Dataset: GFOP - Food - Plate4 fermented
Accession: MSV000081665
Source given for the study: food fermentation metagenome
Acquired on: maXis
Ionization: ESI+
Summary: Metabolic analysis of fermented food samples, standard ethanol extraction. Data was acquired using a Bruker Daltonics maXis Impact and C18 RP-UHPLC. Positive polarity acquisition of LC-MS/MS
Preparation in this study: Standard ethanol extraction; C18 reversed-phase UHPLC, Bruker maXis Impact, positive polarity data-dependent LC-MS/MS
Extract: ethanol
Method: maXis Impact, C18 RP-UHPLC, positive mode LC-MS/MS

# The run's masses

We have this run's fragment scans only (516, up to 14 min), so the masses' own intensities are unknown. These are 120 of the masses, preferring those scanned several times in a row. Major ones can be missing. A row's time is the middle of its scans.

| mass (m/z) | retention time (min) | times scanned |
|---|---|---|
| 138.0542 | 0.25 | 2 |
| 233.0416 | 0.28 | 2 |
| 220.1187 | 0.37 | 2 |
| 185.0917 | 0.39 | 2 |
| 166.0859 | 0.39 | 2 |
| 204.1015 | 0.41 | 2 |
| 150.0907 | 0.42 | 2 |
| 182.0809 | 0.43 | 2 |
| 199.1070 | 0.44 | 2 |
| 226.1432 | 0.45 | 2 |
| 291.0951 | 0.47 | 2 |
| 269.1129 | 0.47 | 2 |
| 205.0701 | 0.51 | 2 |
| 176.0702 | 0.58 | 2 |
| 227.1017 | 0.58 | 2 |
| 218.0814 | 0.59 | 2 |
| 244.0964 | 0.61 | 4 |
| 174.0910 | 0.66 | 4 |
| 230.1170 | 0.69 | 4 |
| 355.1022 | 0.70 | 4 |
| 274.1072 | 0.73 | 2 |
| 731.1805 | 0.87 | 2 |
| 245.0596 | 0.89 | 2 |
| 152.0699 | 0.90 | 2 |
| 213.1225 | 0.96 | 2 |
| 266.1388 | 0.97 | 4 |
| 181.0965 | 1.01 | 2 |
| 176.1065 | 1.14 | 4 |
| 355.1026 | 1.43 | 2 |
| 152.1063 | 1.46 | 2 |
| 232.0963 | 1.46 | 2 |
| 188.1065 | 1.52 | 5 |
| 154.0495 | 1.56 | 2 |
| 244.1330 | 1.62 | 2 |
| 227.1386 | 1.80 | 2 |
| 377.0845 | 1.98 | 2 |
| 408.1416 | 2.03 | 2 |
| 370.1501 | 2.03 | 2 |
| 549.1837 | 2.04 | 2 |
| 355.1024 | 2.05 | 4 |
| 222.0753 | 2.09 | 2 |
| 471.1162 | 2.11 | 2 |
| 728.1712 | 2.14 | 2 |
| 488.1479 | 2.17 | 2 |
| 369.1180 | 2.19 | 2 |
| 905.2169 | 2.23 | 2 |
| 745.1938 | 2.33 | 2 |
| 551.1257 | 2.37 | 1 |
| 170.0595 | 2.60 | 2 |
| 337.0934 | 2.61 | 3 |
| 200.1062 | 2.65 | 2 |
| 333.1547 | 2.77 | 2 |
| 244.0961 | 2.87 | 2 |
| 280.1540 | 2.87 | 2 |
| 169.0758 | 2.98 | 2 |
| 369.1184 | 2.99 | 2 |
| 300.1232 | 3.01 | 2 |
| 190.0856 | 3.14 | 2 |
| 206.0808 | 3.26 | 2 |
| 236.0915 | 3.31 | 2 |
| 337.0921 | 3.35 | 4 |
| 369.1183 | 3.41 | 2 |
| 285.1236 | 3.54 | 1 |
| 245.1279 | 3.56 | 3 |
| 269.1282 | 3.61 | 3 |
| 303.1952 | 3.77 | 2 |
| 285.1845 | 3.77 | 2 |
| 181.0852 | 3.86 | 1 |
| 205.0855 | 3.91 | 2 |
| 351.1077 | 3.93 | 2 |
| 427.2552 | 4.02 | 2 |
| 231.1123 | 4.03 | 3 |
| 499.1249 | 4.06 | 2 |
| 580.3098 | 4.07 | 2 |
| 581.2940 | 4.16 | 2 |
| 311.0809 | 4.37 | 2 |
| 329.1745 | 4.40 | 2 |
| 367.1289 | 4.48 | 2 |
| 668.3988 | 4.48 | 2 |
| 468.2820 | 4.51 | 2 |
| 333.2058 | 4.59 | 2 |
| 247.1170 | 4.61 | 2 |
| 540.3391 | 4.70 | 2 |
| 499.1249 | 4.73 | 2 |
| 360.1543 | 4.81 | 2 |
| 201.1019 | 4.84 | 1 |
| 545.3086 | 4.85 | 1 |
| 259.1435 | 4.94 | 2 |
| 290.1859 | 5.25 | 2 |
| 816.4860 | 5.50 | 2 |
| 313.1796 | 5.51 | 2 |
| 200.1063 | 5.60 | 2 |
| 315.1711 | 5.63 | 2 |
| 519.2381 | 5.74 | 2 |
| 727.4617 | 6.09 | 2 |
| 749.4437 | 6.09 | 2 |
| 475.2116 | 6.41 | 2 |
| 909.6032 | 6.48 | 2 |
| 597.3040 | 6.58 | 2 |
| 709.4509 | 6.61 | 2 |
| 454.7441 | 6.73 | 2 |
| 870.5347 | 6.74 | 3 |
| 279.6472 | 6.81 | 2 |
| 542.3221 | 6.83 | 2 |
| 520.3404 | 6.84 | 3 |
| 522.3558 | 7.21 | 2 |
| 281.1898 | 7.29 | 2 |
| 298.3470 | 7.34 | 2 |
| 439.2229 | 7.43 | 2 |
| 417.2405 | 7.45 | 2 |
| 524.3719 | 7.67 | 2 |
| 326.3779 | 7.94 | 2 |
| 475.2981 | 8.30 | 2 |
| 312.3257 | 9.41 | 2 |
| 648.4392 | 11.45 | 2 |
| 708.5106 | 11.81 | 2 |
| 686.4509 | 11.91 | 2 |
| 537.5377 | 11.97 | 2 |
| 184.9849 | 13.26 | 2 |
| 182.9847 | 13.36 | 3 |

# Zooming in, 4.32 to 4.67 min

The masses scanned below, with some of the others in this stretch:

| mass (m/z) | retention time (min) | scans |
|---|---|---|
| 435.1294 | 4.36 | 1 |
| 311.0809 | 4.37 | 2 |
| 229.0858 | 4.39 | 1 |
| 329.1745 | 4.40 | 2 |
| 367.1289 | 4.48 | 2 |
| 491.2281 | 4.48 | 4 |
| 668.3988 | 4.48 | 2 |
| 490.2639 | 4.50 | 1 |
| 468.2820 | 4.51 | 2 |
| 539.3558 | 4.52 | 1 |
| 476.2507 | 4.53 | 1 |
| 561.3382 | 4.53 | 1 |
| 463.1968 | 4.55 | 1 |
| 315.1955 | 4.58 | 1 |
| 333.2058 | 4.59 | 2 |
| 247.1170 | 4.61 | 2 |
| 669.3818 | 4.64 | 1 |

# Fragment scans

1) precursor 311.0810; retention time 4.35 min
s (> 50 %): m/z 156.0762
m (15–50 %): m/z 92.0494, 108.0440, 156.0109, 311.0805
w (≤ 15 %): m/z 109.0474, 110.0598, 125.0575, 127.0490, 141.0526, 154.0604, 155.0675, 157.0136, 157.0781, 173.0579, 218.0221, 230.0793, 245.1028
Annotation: Likely Sulfadimethoxine, COc1cc(NS(=O)(=O)c2ccc(N)cc2)nc(OC)n1 (C12H14N4O4S, [M+H]+). (p = 0.79). Likely class: Benzene and substituted derivatives.
Fragment ions:
92.0494 = C6H6N+ (*c1ccc(N)cc1)
108.0440 = C6H6NO+
154.0604 = C6H8N3O2+ (*Nc1cc(OC)nc(OC)n1)
156.0109 = C6H6NO2S+ (*S(=O)(=O)c1ccc(N)cc1)
156.0762 = C6H10N3O2+ (*Nc1cc(OC)nc(OC)n1)
218.0221 = C6H8N3O4S+ (*S(=O)(=O)Nc1cc(OC)nc(OC)n1)
245.1028 = C12H13N4O2+ (loss of H2O2S)
311.0805 = precursor
Chance of each structure for C12H14N4O4S [M+H]+:
0.79 Sulfadimethoxine, COc1cc(NS(=O)(=O)c2ccc(N)cc2)nc(OC)n1
0.09 sulphamoprine, COc1cc(OC)nc(NS(=O)(=O)c2ccc(N)cc2)n1
0.05 Sulfadoxine, COc1ncnc(NS(=O)(=O)c2ccc(N)cc2)c1OC
0.07 not listed

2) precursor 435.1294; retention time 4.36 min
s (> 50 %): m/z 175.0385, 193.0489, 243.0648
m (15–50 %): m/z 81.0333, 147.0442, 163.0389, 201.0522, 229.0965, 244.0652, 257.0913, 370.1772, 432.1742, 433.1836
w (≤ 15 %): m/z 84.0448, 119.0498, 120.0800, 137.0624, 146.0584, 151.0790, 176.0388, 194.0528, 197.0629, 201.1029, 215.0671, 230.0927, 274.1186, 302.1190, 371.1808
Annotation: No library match. No formula scored well. Low-mass fragments fit 120.0800 C8H10N+, 84.0448 C4H6NO+.

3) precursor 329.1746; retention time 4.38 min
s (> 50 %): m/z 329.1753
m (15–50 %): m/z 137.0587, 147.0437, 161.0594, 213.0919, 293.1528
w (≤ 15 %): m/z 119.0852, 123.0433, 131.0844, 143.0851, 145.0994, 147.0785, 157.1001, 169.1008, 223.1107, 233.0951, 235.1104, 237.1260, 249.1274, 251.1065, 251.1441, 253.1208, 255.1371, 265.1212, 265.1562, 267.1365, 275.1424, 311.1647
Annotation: Ion formula C20H25O4+; adduct and structure open. (p = 0.99).
Fragment ions:
119.0852 = C9H11+
123.0433 = C7H7O2+
131.0844 = C10H11+
137.0587 = C8H9O2+
143.0851 = C11H11+
145.0994 = C11H13+
147.0437 = C9H7O2+
157.1001 = C12H13+
161.0594 = C10H9O2+
169.1008 = C13H13+
223.1107 = C16H15O+
233.0951 = C17H13O+
235.1104 = C17H15O+
237.1260 = C17H17O+ (loss of C3H8O3)
249.1274 = C18H17O+
251.1065 = C17H15O2+
253.1208 = C17H17O2+ (loss of C3H8O2)
255.1371 = C17H19O2+ (loss of C3H6O2)
265.1212 = C18H17O2+
265.1562 = C19H21O+ (loss of CH2O2 + H2O)
267.1365 = C18H19O2+ (loss of C2H6O2)
275.1424 = C20H19O+ (loss of 3 H2O)
293.1528 = C20H21O2+ (loss of 2 H2O)
311.1647 = C20H23O3+ (loss of H2O)
329.1753 = precursor

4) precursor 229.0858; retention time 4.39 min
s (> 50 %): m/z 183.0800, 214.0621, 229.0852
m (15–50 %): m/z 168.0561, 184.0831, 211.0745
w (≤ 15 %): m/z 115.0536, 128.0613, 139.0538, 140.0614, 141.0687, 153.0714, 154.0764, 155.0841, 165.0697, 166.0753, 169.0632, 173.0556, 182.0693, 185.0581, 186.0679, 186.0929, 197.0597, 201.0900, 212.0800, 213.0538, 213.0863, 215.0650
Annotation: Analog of 1,6-Dihydroxy-3,8-dimethylxanthone (Cc1cc(O)c2c(=O)c3c(C)cc(O)cc3oc2c1); mass difference -27.9949, -CO. Likely C14H12O3, observed as [M+H]+. The scaffold is a hypothesis.
Fragment ions:
115.0536 = C9H7+
139.0538 = C11H7+ (loss of C3H6O3)
141.0687 = C11H9+ (loss of C3H4O3)
155.0841 = C12H11+ (loss of C2H2O3)
165.0697 = C13H9+ (loss of CH2O2 + H2O)
168.0561 = C12H8O+•
169.0632 = C12H9O+ (loss of C2H4O2)
183.0800 = C13H11O+ (loss of CH2O2)
185.0581 = C12H9O2+ (loss of C2H4O)
201.0900 = C13H13O2+ (loss of CO)
211.0745 = C14H11O2+ (loss of H2O)
213.0538 = C13H9O3+ (loss of CH4)
214.0621 = C13H10O3+•
229.0852 = precursor

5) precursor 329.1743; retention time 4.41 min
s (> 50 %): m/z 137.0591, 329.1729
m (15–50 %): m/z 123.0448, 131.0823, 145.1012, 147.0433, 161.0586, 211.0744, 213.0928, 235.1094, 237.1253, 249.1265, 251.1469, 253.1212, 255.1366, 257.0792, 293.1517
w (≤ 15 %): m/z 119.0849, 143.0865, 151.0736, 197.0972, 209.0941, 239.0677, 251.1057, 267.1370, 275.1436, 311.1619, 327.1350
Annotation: C20H25O4+; most likely C20H24O4 as [M+H]+. No structure assigned. (p = 0.79).
Fragment ions:
119.0849 = C9H11+
137.0591 = C8H9O2+
145.1012 = C11H13+
147.0433 = C9H7O2+
151.0736 = C9H11O2+
161.0586 = C10H9O2+
209.0941 = C15H13O+
211.0744 = C14H11O2+
235.1094 = C17H15O+
237.1253 = C17H17O+ (loss of C3H8O3)
249.1265 = C18H17O+
251.1057 = C17H15O2+
253.1212 = C17H17O2+ (loss of C3H8O2)
255.1366 = C17H19O2+ (loss of C3H6O2)
257.0792 = C15H13O4+ (loss of C5H12)
267.1370 = C18H19O2+ (loss of C2H6O2)
275.1436 = C20H19O+ (loss of 3 H2O)
293.1517 = C20H21O2+ (loss of 2 H2O)
311.1619 = C20H23O3+ (loss of H2O)
329.1729 = precursor

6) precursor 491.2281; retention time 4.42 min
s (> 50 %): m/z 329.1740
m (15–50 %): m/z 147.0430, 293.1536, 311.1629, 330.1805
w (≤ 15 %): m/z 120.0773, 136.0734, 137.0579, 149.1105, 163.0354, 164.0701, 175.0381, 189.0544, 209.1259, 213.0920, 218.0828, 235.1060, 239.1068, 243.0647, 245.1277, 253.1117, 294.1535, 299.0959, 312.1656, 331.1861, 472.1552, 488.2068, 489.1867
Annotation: Ion formula probably C26H35O9+. (p = 0.57).
Fragment ions:
147.0430 = C9H7O2+
175.0381 = C10H7O3+
189.0544 = C11H9O3+
239.1068 = C16H15O2+
243.0647 = C14H11O4+
293.1536 = C20H21O2+
311.1629 = C20H23O3+
329.1740 = C20H25O4+
330.1805 = C20H26O4+•

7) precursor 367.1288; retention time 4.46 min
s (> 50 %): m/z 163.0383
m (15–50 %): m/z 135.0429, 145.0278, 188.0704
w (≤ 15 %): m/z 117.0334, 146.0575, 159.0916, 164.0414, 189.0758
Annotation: Elutes with scan 5, and together they fit one molecule, C20H24O4, as [M+H]+ there and [M+K]+ here. Going by this scan only: Level 2: N-Caffeoyltryptophan | C20H18N2O5 | [M+H]+ | O=C(C=Cc1ccc(O)c(O)c1)NC(Cc1c[nH]c2ccccc12)C(=O)O.
Fragment ions:
117.0334 = C8H5O+
135.0429 = C8H7O2+ (*C=Cc1ccc(O)c(O)c1)
145.0278 = C9H5O2+
159.0916 = C10H11N2+ tryptophan immonium
163.0383 = C9H7O3+ caffeoyl acylium
188.0704 = C11H10NO2+ (*C(Cc1c[nH]c2ccccc12)C(=O)O)

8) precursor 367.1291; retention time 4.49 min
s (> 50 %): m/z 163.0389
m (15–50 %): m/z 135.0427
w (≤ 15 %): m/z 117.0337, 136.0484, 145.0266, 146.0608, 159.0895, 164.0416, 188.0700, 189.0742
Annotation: Elutes with scan 5, and the two masses fit one molecule, C20H24O4, as [M+H]+ there and [M+K]+ here. Without that clue: Formula C20H18N2O5, ion [M+H]+. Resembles N-Caffeoyltryptophan (O=C(C=Cc1ccc(O)c(O)c1)NC(Cc1c[nH]c2ccccc12)C(=O)O) but not peak for peak; possibly an isomer.
Fragment ions:
117.0337 = C8H5O+
135.0427 = C8H7O2+
163.0389 = C9H7O3+
188.0700 = C11H10NO2+

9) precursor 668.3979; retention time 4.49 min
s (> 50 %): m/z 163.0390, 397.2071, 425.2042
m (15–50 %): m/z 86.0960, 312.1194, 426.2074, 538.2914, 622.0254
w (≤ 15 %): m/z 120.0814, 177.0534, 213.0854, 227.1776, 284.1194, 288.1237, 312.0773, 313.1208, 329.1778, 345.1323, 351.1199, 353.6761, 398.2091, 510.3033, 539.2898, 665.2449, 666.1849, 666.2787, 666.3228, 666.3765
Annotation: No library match. No formula scored well. Low-mass fragments fit 120.0814 C8H10N+, 86.0960 C5H12N+.

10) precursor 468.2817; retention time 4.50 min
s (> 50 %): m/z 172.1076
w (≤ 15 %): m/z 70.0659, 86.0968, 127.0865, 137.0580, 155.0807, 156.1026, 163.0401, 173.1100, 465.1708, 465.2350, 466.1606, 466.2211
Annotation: Ion formula probably C22H38N5O6+. (p = 0.67).
Fragment ions:
70.0659 = C4H8N+
86.0968 = C5H12N+
155.0807 = C7H11N2O2+
172.1076 = C7H14N3O2+

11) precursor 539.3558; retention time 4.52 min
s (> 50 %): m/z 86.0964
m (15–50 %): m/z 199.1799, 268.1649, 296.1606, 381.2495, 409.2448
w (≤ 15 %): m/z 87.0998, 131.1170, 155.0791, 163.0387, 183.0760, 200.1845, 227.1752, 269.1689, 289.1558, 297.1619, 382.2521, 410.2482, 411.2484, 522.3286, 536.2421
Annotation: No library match. Ranked ion formulas (unconfirmed): C25H51N2O10+, score 0.12. Low-mass fragments fit 86.0964 C5H12N+.

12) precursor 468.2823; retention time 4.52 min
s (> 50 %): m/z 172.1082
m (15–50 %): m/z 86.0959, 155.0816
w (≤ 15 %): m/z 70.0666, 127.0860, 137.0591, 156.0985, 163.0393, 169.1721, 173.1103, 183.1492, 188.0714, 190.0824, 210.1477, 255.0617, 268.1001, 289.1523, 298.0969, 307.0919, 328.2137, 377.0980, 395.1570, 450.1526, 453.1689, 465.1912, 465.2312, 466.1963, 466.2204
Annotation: Ion formula probably C22H38N5O6+. (p = 0.67).
Fragment ions:
86.0959 = C5H12N+
127.0860 = C6H11N2O+
137.0591 = C8H9O2+
155.0816 = C7H11N2O2+
163.0393 = C9H7O3+
172.1082 = C7H14N3O2+
183.1492 = C10H19N2O+

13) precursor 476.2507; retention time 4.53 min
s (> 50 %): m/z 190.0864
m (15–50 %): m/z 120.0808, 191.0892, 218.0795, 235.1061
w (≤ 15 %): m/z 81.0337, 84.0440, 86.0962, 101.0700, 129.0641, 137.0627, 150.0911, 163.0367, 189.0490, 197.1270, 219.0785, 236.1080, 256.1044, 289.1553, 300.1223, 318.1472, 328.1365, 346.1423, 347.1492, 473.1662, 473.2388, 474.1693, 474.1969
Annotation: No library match. No formula scored well. Low-mass fragments fit 120.0808 C8H10N+, 101.0700 C4H9N2O+, 86.0962 C5H12N+, 84.0440 C4H6NO+.

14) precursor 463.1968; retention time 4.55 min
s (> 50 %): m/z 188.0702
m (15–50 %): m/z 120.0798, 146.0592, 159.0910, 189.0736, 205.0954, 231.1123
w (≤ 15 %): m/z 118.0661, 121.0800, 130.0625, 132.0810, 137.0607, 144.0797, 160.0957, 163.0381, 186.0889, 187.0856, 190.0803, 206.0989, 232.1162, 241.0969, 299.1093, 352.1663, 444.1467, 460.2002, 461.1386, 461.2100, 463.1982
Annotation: C25H27N4O5+; most likely C25H26N4O5 as [M+H]+. No structure assigned. (p = 0.89). Likely class: Carboxylic acids and derivatives.
Fragment ions:
120.0798 = C8H10N+
144.0797 = C10H10N+
146.0592 = C9H8NO+
159.0910 = C10H11N2+
188.0702 = C11H10NO2+
205.0954 = C11H13N2O2+
231.1123 = C13H15N2O2+
463.1982 = precursor
Chance of each structure for C25H26N4O5 [M+H]+:
0.18 O=C1CCC(C(=O)NC(Cc2ccccc2)C(=O)NC(Cc2c[nH]c3ccccc23)C(=O)O)N1 (in silico)
0.10 O=C(CCC1NC(=O)C(Cc2ccccc2)NC1=O)NC(Cc1c[nH]c2ccccc12)C(=O)O
0.72 not listed

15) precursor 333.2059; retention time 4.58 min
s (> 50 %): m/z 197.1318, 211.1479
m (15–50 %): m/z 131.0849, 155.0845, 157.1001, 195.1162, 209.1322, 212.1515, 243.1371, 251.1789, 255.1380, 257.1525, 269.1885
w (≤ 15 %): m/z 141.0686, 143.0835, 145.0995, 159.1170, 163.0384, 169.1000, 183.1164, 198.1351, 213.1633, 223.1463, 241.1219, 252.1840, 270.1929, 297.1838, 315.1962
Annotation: C20H29O4+; most likely C20H28O4 as [M+H]+. No structure assigned. (p = 0.95).
Fragment ions:
131.0849 = C10H11+
141.0686 = C11H9+
145.0995 = C11H13+
155.0845 = C12H11+
157.1001 = C12H13+
159.1170 = C12H15+
163.0384 = C9H7O3+
169.1000 = C13H13+
183.1164 = C14H15+
197.1318 = C15H17+
211.1479 = C16H19+
213.1633 = C16H21+
223.1463 = C17H19+
243.1371 = C16H19O2+ (loss of C4H10O2)
251.1789 = C19H23+
255.1380 = C17H19O2+
257.1525 = C17H21O2+ (loss of C3H8O2)
269.1885 = C19H25O+ (loss of CH2O2 + H2O)
297.1838 = C20H25O2+ (loss of 2 H2O)
315.1962 = C20H27O3+ (loss of H2O)
Chance of each structure for C20H28O4 [M+H]+:
0.15 CC(C)(O)c1ccc2c(c1)C(O)CC1C(C)(C(=O)O)CCCC21C
0.07 CC(C)(O)c1ccc2c(c1)CCC1C(C)(C(=O)O)CCC(O)C21C
0.04 1beta,7beta-Dihydroxydehydroabietic acid, CC(C)c1ccc2c(c1)C(O)CC1C(C)(C(=O)O)CCC(O)C21C
0.74 not listed

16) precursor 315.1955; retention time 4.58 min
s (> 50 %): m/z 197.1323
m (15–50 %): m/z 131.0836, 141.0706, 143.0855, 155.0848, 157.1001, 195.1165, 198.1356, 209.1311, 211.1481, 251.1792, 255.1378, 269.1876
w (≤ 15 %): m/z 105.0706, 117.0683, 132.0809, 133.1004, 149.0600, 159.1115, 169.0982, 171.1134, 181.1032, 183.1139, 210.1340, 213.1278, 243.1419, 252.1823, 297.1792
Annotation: Elutes with scan 15, and the two masses fit one molecule, C20H28O4, as [M+H]+ there and [M+H-H2O]+ here. So this ion is probably C20H27O3+.
Fragment ions:
105.0706 = C8H9+
117.0683 = C9H9+
133.1004 = C10H13+
143.0855 = C11H11+
149.0600 = C9H9O2+
155.0848 = C12H11+
157.1001 = C12H13+
195.1165 = C15H15+
197.1323 = C15H17+
209.1311 = C16H17+
211.1481 = C16H19+
213.1278 = C15H17O+
251.1792 = C19H23+ (loss of CH2O2 + H2O)
255.1378 = C17H19O2+ (loss of C3H8O)
269.1876 = C19H25O+ (loss of CH2O2)

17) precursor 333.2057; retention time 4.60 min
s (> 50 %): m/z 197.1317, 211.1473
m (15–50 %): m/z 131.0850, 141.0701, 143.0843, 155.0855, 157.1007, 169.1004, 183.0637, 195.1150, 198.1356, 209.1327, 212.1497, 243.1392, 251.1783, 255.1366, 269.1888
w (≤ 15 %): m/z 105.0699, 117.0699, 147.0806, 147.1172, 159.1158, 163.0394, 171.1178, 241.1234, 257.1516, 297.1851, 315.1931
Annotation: Ion formula C20H29O4+; adduct and structure open. (p = 1.00).
Fragment ions:
105.0699 = C8H9+
117.0699 = C9H9+
131.0850 = C10H11+
141.0701 = C11H9+
143.0843 = C11H11+
147.0806 = C10H11O+
147.1172 = C11H15+
155.0855 = C12H11+
157.1007 = C12H13+
159.1158 = C12H15+
163.0394 = C9H7O3+
169.1004 = C13H13+
183.0637 = C9H11O4+
197.1317 = C15H17+
211.1473 = C16H19+
251.1783 = C19H23+
255.1366 = C17H19O2+
257.1516 = C17H21O2+ (loss of C3H8O2)
269.1888 = C19H25O+ (loss of CH2O2 + H2O)
297.1851 = C20H25O2+ (loss of 2 H2O)
315.1931 = C20H27O3+ (loss of H2O)

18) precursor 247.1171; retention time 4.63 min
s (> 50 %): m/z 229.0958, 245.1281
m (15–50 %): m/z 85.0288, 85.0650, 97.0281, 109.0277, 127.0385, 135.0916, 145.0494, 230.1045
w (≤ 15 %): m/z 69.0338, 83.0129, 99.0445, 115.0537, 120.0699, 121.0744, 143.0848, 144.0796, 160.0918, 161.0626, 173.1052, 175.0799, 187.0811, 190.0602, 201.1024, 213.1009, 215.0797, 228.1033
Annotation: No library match. No formula scored well. Losses from the precursor: C6H10O5 to 85.0650. Low-mass fragments fit 99.0445 C5H7O2+, 85.0650 C5H9O+, 85.0288 C4H5O2+, 83.0129 C4H3O2+, 69.0338 C4H5O+.

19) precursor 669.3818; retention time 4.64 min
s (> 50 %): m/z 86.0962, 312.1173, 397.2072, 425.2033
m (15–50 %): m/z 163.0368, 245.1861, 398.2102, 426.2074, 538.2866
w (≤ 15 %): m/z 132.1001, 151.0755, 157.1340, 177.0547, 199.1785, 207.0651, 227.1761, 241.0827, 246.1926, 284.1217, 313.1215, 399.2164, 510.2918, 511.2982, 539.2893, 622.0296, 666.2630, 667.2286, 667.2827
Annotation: C31H53N6O10+; most likely C31H52N6O10 as [M+H]+. No structure assigned. (p = 0.77).
Fragment ions:
86.0962 = C5H12N+
157.1340 = C8H17N2O+
177.0547 = C10H9O3+
227.1761 = C12H23N2O2+
245.1861 = C12H25N2O3+
312.1173 = C13H18N3O6+
425.2033 = C19H29N4O7+

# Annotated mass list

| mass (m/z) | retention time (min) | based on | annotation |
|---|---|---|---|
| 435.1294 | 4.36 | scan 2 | unknown |
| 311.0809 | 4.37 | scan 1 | likely Sulfadimethoxine, C12H14N4O4S [M+H]+, often an added standard |
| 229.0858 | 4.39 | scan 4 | probably C14H12O3 [M+H]+ |
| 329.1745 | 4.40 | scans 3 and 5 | probably C20H24O4 [M+H]+ |
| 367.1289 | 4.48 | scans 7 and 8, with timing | putatively N-Caffeoyltryptophan, C20H18N2O5 [M+H]+, though it may just be [M+K]+ of the molecule that gives 329.1745 (C20H24O4) |
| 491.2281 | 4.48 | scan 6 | tentatively C26H35O9+ |
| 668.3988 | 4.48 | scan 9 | unknown |
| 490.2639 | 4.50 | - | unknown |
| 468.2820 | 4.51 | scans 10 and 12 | tentatively C22H38N5O6+ |
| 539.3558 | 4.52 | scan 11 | unknown |
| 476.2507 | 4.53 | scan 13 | unknown |
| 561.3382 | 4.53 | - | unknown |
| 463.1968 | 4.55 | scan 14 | probably C25H26N4O5 [M+H]+ |
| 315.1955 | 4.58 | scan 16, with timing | probably [M+H-H2O]+ of the molecule that gives 333.2058 (C20H28O4) |
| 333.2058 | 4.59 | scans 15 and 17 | probably C20H28O4 [M+H]+ |
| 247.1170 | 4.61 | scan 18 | unknown |
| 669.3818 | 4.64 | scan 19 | probably C31H52N6O10 [M+H]+ |

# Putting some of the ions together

- At 4.59 min, 2 masses probably come from one molecule, C20H28O4: 333.2058 [M+H]+ and 315.1955 [M+H-H2O]+.